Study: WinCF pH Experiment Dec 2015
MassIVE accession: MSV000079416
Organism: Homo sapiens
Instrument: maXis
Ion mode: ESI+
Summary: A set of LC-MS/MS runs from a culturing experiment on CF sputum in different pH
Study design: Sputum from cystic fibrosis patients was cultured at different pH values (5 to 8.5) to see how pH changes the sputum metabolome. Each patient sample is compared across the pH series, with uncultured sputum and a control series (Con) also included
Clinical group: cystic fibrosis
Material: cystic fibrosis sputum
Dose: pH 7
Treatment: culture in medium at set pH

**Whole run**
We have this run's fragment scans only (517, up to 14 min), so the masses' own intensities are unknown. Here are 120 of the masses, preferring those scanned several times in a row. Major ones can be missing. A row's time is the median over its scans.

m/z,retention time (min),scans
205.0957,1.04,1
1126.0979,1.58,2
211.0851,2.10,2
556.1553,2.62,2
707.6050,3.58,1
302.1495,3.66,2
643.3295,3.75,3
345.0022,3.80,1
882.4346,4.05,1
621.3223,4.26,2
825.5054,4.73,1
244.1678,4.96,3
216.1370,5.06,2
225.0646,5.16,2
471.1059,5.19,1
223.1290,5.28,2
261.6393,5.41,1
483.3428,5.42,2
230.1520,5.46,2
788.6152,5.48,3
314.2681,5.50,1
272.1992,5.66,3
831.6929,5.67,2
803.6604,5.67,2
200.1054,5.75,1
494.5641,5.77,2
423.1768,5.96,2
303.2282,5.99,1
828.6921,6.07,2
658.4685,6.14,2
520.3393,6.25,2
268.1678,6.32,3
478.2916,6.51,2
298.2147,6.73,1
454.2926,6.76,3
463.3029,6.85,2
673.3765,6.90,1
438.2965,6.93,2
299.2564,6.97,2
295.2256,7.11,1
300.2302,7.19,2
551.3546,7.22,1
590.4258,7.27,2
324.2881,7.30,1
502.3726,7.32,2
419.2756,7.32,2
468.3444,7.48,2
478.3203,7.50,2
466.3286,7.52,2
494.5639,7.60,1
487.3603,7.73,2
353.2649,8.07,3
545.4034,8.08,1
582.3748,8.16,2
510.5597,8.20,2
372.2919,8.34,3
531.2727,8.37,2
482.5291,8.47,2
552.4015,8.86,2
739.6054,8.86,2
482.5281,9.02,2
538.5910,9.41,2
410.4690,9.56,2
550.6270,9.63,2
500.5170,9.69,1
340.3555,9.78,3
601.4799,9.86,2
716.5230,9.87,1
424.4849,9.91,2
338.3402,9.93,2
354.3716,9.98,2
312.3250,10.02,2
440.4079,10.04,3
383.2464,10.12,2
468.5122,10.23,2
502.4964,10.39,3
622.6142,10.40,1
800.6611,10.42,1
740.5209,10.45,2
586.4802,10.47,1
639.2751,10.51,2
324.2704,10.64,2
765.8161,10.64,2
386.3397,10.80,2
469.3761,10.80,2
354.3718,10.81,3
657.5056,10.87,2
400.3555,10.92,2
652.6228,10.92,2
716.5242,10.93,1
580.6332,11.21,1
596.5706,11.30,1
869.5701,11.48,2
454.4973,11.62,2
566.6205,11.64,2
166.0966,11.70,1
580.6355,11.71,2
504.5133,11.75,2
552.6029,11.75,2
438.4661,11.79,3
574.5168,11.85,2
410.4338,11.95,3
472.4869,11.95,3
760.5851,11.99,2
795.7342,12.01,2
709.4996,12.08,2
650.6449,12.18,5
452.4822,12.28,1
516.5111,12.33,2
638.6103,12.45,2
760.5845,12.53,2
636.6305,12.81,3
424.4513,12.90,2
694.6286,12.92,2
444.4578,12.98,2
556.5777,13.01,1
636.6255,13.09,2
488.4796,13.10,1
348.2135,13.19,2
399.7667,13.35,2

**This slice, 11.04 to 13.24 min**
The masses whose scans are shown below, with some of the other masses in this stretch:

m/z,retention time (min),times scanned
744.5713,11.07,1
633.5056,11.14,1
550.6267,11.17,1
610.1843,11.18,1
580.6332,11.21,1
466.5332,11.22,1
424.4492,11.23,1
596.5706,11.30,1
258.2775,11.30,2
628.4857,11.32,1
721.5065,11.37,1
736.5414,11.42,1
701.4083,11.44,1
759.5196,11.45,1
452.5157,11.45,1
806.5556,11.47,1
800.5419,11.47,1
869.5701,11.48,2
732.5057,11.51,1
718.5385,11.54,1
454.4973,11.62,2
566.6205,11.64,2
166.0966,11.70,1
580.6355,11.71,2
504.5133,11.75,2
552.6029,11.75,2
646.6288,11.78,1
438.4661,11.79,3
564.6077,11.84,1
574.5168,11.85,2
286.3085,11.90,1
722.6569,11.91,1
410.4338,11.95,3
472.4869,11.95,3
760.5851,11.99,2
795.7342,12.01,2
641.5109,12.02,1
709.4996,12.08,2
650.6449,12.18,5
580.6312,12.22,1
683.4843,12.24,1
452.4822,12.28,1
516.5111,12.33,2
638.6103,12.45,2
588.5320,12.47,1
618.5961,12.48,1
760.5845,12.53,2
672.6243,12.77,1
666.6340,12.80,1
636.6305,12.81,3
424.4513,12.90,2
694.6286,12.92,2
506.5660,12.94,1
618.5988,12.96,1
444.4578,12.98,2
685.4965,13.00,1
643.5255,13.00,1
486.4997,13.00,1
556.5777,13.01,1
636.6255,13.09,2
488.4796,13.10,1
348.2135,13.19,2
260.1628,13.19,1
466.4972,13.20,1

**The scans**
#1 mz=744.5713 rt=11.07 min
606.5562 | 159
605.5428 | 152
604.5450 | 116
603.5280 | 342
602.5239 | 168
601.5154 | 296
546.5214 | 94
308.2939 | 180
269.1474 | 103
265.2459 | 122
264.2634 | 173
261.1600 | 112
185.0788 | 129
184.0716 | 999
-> Tentative formulas, best first: C43H79NNaO7+, score 0.10.

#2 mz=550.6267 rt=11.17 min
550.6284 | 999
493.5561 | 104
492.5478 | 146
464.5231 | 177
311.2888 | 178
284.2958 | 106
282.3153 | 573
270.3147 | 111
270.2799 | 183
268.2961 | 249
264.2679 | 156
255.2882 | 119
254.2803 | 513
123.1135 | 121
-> Best ion formula, uncertain: C38H80N+.

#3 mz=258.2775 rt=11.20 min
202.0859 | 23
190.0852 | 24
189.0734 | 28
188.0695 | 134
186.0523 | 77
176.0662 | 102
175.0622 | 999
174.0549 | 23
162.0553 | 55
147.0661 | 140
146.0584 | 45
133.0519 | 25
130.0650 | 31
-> Best ion formula, uncertain: C16H36NO+. Much of the strong signal is not assigned to this ion.

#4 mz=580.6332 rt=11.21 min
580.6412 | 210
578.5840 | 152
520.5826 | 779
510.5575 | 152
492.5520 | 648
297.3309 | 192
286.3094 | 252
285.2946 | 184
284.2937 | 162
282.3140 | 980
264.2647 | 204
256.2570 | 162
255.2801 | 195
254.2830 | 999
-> Best ion formula, uncertain: C39H82NO+. This scan alone may not settle the call. (p = 0.79).
Peaks: 580.6412 C39H82NO+ (precursor); 520.5826 C36H74N+ (C3H8O lost); 510.5575 C34H72NO+ (C5H10 lost); 492.5520 C34H70N+ (C5H12O lost); 286.3094 C18H40NO+; 284.2937 C18H38NO+; 282.3140 C19H40N+; 254.2830 C17H36N+

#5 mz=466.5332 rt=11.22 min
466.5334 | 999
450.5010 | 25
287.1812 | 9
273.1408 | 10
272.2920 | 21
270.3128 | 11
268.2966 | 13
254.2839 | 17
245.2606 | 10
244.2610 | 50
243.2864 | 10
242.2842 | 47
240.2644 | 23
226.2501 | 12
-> Best ion formula, uncertain: C32H68N+. This scan alone may not settle the call.

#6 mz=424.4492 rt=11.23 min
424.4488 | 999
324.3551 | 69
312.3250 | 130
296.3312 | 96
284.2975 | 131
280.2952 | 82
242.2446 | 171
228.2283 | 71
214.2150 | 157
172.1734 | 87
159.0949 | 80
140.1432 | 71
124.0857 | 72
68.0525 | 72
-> Best ion formula, uncertain: C28H58NO+.

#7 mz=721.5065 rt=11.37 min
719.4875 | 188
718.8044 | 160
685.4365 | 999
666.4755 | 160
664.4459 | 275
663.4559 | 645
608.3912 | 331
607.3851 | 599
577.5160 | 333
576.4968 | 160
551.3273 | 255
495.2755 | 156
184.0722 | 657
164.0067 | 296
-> Best ion formula, uncertain: C44H70N2O4P+. This ion alone may not settle the call.

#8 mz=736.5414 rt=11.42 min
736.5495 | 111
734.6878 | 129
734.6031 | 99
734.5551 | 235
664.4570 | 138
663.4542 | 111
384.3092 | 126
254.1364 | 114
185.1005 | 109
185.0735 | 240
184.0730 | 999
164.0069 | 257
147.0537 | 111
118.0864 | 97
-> A weak lead: PS O-33:0, C39H78NO9P, [M+H]+. This scan alone may not settle the call. (p = 0.54).
Peaks: 736.5495 C39H79NO9P+ (precursor); 664.4570 C34H67NO9P+ (C5H12 lost); 663.4542 C35H68O9P+ (C4H11N lost); 384.3092 C22H42NO4+; 254.1364 C13H20NO4+; 184.0730 C5H15NO4P+; 118.0864 C5H12NO2+

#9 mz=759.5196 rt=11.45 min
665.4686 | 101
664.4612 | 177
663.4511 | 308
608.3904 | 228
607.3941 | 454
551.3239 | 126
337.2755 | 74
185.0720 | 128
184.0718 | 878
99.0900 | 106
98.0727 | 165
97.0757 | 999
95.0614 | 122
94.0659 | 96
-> A weak lead: PC 32:4;O, C40H72NO9P, [M+NH4]+. This scan alone may not settle the call. (p = 0.68).
Peaks: 608.3904 C30H59NO9P+ (C10H17N lost); 607.3941 C31H60O9P+ (C9H16N2 lost); 184.0718 C5H15NO4P+; 97.0757 C5H9N2+; 94.0659 C6H8N+

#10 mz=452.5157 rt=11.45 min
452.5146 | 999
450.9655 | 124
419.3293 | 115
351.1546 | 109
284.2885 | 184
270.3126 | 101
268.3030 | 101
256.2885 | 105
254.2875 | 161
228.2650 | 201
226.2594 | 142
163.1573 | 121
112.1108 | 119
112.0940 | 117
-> Best ion formula, uncertain: C31H66N+. Much of the strong signal is not assigned to this ion.

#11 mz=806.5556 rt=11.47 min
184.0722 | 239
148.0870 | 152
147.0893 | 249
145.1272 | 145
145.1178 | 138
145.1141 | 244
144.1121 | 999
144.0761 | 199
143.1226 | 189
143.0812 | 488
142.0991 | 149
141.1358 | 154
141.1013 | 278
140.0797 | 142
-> Fragments with one fitting formula: 144.1121 C6H14N3O+.

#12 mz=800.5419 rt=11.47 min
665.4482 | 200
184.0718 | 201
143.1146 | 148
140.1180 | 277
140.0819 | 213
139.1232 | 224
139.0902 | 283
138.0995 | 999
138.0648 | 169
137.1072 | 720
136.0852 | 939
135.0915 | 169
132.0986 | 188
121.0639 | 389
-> Fragments with one fitting formula: 139.1232 C8H15N2+, 137.1072 C8H13N2+.

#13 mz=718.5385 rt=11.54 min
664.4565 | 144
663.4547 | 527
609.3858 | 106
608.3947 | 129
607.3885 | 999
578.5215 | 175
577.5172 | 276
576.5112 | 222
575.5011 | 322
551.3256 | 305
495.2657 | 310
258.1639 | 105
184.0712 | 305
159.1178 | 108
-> Best ion formula, uncertain: C39H77NO8P+. This ion alone may not settle the call. Much of the strong signal is not assigned to this ion.

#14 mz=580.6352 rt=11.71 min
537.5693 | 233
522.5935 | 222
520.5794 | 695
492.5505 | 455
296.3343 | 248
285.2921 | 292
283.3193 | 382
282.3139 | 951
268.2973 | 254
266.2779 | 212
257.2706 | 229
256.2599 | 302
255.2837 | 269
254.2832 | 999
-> Best ion formula, uncertain: C39H82NO+.

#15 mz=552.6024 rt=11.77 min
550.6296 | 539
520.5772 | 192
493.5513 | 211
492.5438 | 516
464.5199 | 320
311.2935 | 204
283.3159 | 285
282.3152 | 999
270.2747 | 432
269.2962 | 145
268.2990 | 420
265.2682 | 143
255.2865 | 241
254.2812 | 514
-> Best ion formula, uncertain: C37H78NO+. This scan alone may not settle the call. Much of the strong signal is not assigned to this ion.

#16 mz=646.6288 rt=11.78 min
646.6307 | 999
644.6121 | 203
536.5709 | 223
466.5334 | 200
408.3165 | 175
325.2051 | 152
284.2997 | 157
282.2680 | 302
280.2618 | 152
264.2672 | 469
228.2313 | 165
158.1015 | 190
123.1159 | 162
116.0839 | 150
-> Fragments with one fitting formula: 123.1159 C9H15+.

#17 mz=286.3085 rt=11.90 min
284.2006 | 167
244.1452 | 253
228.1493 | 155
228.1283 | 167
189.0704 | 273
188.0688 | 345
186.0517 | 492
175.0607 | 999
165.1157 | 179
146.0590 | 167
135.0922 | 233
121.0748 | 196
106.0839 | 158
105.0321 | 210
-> Best ion formula, uncertain: C18H40NO+. Much of the strong signal is not assigned to this ion.

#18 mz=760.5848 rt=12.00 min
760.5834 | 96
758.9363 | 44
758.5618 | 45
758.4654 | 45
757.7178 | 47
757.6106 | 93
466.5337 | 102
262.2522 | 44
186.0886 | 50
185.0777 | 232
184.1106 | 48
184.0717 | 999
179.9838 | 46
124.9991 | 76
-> Probably PC 34:1, C42H82NO8P, as [M+H]+. (p = 0.89).
Peaks: 760.5834 C42H83NO8P+ (precursor); 466.5337 C32H68N+; 262.2522 C18H32N+; 186.0886 C5H17NO4P+; 184.1106 C13H14N+; 184.0717 C5H15NO4P+; 124.9991 C2H6O4P+

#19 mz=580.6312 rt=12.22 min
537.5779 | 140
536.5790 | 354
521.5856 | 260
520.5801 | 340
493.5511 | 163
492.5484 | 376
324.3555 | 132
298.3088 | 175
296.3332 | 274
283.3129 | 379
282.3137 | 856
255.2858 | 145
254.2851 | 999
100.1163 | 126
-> Best ion formula, uncertain: C39H82NO+. This scan alone may not settle the call. (p = 0.78).
Peaks: 520.5801 C36H74N+ (C3H8O lost); 492.5484 C34H70N+ (C5H12O lost); 298.3088 C19H40NO+; 282.3137 C19H40N+; 254.2851 C17H36N+

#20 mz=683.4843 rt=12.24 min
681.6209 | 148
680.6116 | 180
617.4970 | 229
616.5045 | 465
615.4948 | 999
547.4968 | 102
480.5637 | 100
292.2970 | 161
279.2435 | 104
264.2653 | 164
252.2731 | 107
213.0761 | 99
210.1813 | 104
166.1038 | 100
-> Unassigned.

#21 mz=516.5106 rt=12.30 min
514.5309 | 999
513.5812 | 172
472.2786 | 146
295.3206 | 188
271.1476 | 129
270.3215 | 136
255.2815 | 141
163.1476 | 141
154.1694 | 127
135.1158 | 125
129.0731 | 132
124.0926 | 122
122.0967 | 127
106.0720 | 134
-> Fragments with one fitting formula: 163.1476 C12H19+, 135.1158 C10H15+, 122.0967 C8H12N+.

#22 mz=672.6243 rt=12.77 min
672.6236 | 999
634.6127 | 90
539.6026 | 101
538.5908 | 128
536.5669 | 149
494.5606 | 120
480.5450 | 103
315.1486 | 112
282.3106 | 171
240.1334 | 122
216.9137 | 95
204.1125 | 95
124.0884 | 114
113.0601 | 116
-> Best ion formula, uncertain: C42H83NNaO3+. This ion alone may not settle the call.

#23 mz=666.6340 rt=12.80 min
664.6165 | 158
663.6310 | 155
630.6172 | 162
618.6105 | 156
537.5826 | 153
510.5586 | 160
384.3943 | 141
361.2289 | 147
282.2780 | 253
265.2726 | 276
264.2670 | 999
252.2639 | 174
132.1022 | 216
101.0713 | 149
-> Probably Cer 42:1;O3, C42H83NO4, as [M+H]+.

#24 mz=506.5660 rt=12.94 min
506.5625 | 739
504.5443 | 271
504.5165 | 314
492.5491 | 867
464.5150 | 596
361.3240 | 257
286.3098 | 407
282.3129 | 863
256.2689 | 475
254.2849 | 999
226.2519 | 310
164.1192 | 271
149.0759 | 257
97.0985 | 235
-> Tentative formulas, best first: C35H72N+, score 0.22.

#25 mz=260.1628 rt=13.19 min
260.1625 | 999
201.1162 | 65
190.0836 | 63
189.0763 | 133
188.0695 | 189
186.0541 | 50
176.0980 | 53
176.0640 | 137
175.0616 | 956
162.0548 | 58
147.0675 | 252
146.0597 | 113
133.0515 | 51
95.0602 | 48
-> Likely 2-heptyl-3-hydroxy-4(1H)-Quinolone, CCCCCCCc1nc2ccccc2c(O)c1O or a close isomer (C16H21NO2, [M+H]+). (p = 0.75). Likely class: Quinolines and derivatives.
Peaks: 260.1625 C16H22NO2+ (precursor); 188.0695 C11H10NO2+ (C5H12 lost); 175.0616 C10H9NO2+•; 162.0548 C9H8NO2+ (C7H14 lost); 147.0675 C9H9NO+•; 146.0597 C9H8NO+ (C7H14O lost)
Ranked candidates for C16H21NO2 [M+H]+: 2-heptyl-3-hydroxy-4(1H)-Quinolone, CCCCCCCc1nc2ccccc2c(O)c1O (0.43); other (0.57)

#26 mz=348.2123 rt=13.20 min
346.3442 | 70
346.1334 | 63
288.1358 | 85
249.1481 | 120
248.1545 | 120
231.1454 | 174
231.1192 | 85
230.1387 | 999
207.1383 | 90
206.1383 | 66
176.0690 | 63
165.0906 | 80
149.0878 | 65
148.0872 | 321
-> Tentative formulas, best first: C20H30NO4+, score 0.32.

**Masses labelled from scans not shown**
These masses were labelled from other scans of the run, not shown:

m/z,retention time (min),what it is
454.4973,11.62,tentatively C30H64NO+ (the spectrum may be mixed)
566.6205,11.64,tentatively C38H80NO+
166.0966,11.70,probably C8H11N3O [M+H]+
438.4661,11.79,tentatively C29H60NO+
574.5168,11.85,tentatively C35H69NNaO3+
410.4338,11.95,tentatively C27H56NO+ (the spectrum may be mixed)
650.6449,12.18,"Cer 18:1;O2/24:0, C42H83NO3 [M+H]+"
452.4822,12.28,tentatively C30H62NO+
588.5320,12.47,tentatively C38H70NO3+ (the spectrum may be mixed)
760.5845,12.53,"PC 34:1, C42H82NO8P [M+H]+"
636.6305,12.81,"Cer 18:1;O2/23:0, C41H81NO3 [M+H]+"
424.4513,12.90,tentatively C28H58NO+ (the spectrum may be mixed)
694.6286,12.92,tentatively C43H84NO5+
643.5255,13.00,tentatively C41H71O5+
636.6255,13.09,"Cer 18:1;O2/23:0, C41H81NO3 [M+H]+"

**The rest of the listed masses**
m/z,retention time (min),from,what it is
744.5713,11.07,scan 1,unassigned
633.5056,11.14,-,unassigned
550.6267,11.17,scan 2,tentatively C38H80N+
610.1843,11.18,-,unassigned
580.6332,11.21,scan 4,tentatively C39H82NO+
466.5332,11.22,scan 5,tentatively C32H68N+
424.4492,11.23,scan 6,tentatively C28H58NO+
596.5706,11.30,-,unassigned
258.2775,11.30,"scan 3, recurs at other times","tentatively C16H36NO+ (the spectrum may be mixed) (perhaps background, or a peak's tail)"
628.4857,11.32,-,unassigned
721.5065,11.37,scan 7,tentatively C44H70N2O4P+
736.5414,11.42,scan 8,"tentatively PS O-33:0, C39H78NO9P [M+H]+"
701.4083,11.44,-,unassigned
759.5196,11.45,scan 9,"tentatively PC 32:4;O, C40H72NO9P [M+NH4]+"
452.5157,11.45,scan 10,tentatively C31H66N+ (the spectrum may be mixed)
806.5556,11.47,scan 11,unassigned
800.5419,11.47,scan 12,unassigned
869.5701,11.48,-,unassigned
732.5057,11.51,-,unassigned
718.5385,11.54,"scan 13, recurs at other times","tentatively C39H77NO8P+ (the spectrum may be mixed) (perhaps background, or a peak's tail)"
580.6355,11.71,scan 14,tentatively C39H82NO+
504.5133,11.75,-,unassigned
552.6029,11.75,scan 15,tentatively C37H78NO+ (the spectrum may be mixed)
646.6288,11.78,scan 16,unassigned
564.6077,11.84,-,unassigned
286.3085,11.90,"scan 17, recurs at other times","tentatively C18H40NO+ (the spectrum may be mixed) (perhaps background, or a peak's tail)"
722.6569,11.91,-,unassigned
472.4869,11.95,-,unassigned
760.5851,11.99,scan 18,"likely PC 34:1, C42H82NO8P [M+H]+"
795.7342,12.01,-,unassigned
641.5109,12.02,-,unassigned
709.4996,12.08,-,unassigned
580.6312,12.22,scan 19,tentatively C39H82NO+
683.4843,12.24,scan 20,unassigned
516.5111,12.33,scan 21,unassigned
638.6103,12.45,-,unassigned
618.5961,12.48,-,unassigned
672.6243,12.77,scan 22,tentatively C42H83NNaO3+
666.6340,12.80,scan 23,"likely Cer 42:1;O3, C42H83NO4 [M+H]+"
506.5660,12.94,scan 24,unassigned
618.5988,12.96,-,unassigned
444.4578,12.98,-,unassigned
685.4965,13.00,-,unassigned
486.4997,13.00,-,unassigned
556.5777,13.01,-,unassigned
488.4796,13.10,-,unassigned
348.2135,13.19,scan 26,unassigned
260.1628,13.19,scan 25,"likely 2-heptyl-3-hydroxy-4(1H)-Quinolone or an isomer, C16H21NO2 [M+H]+"
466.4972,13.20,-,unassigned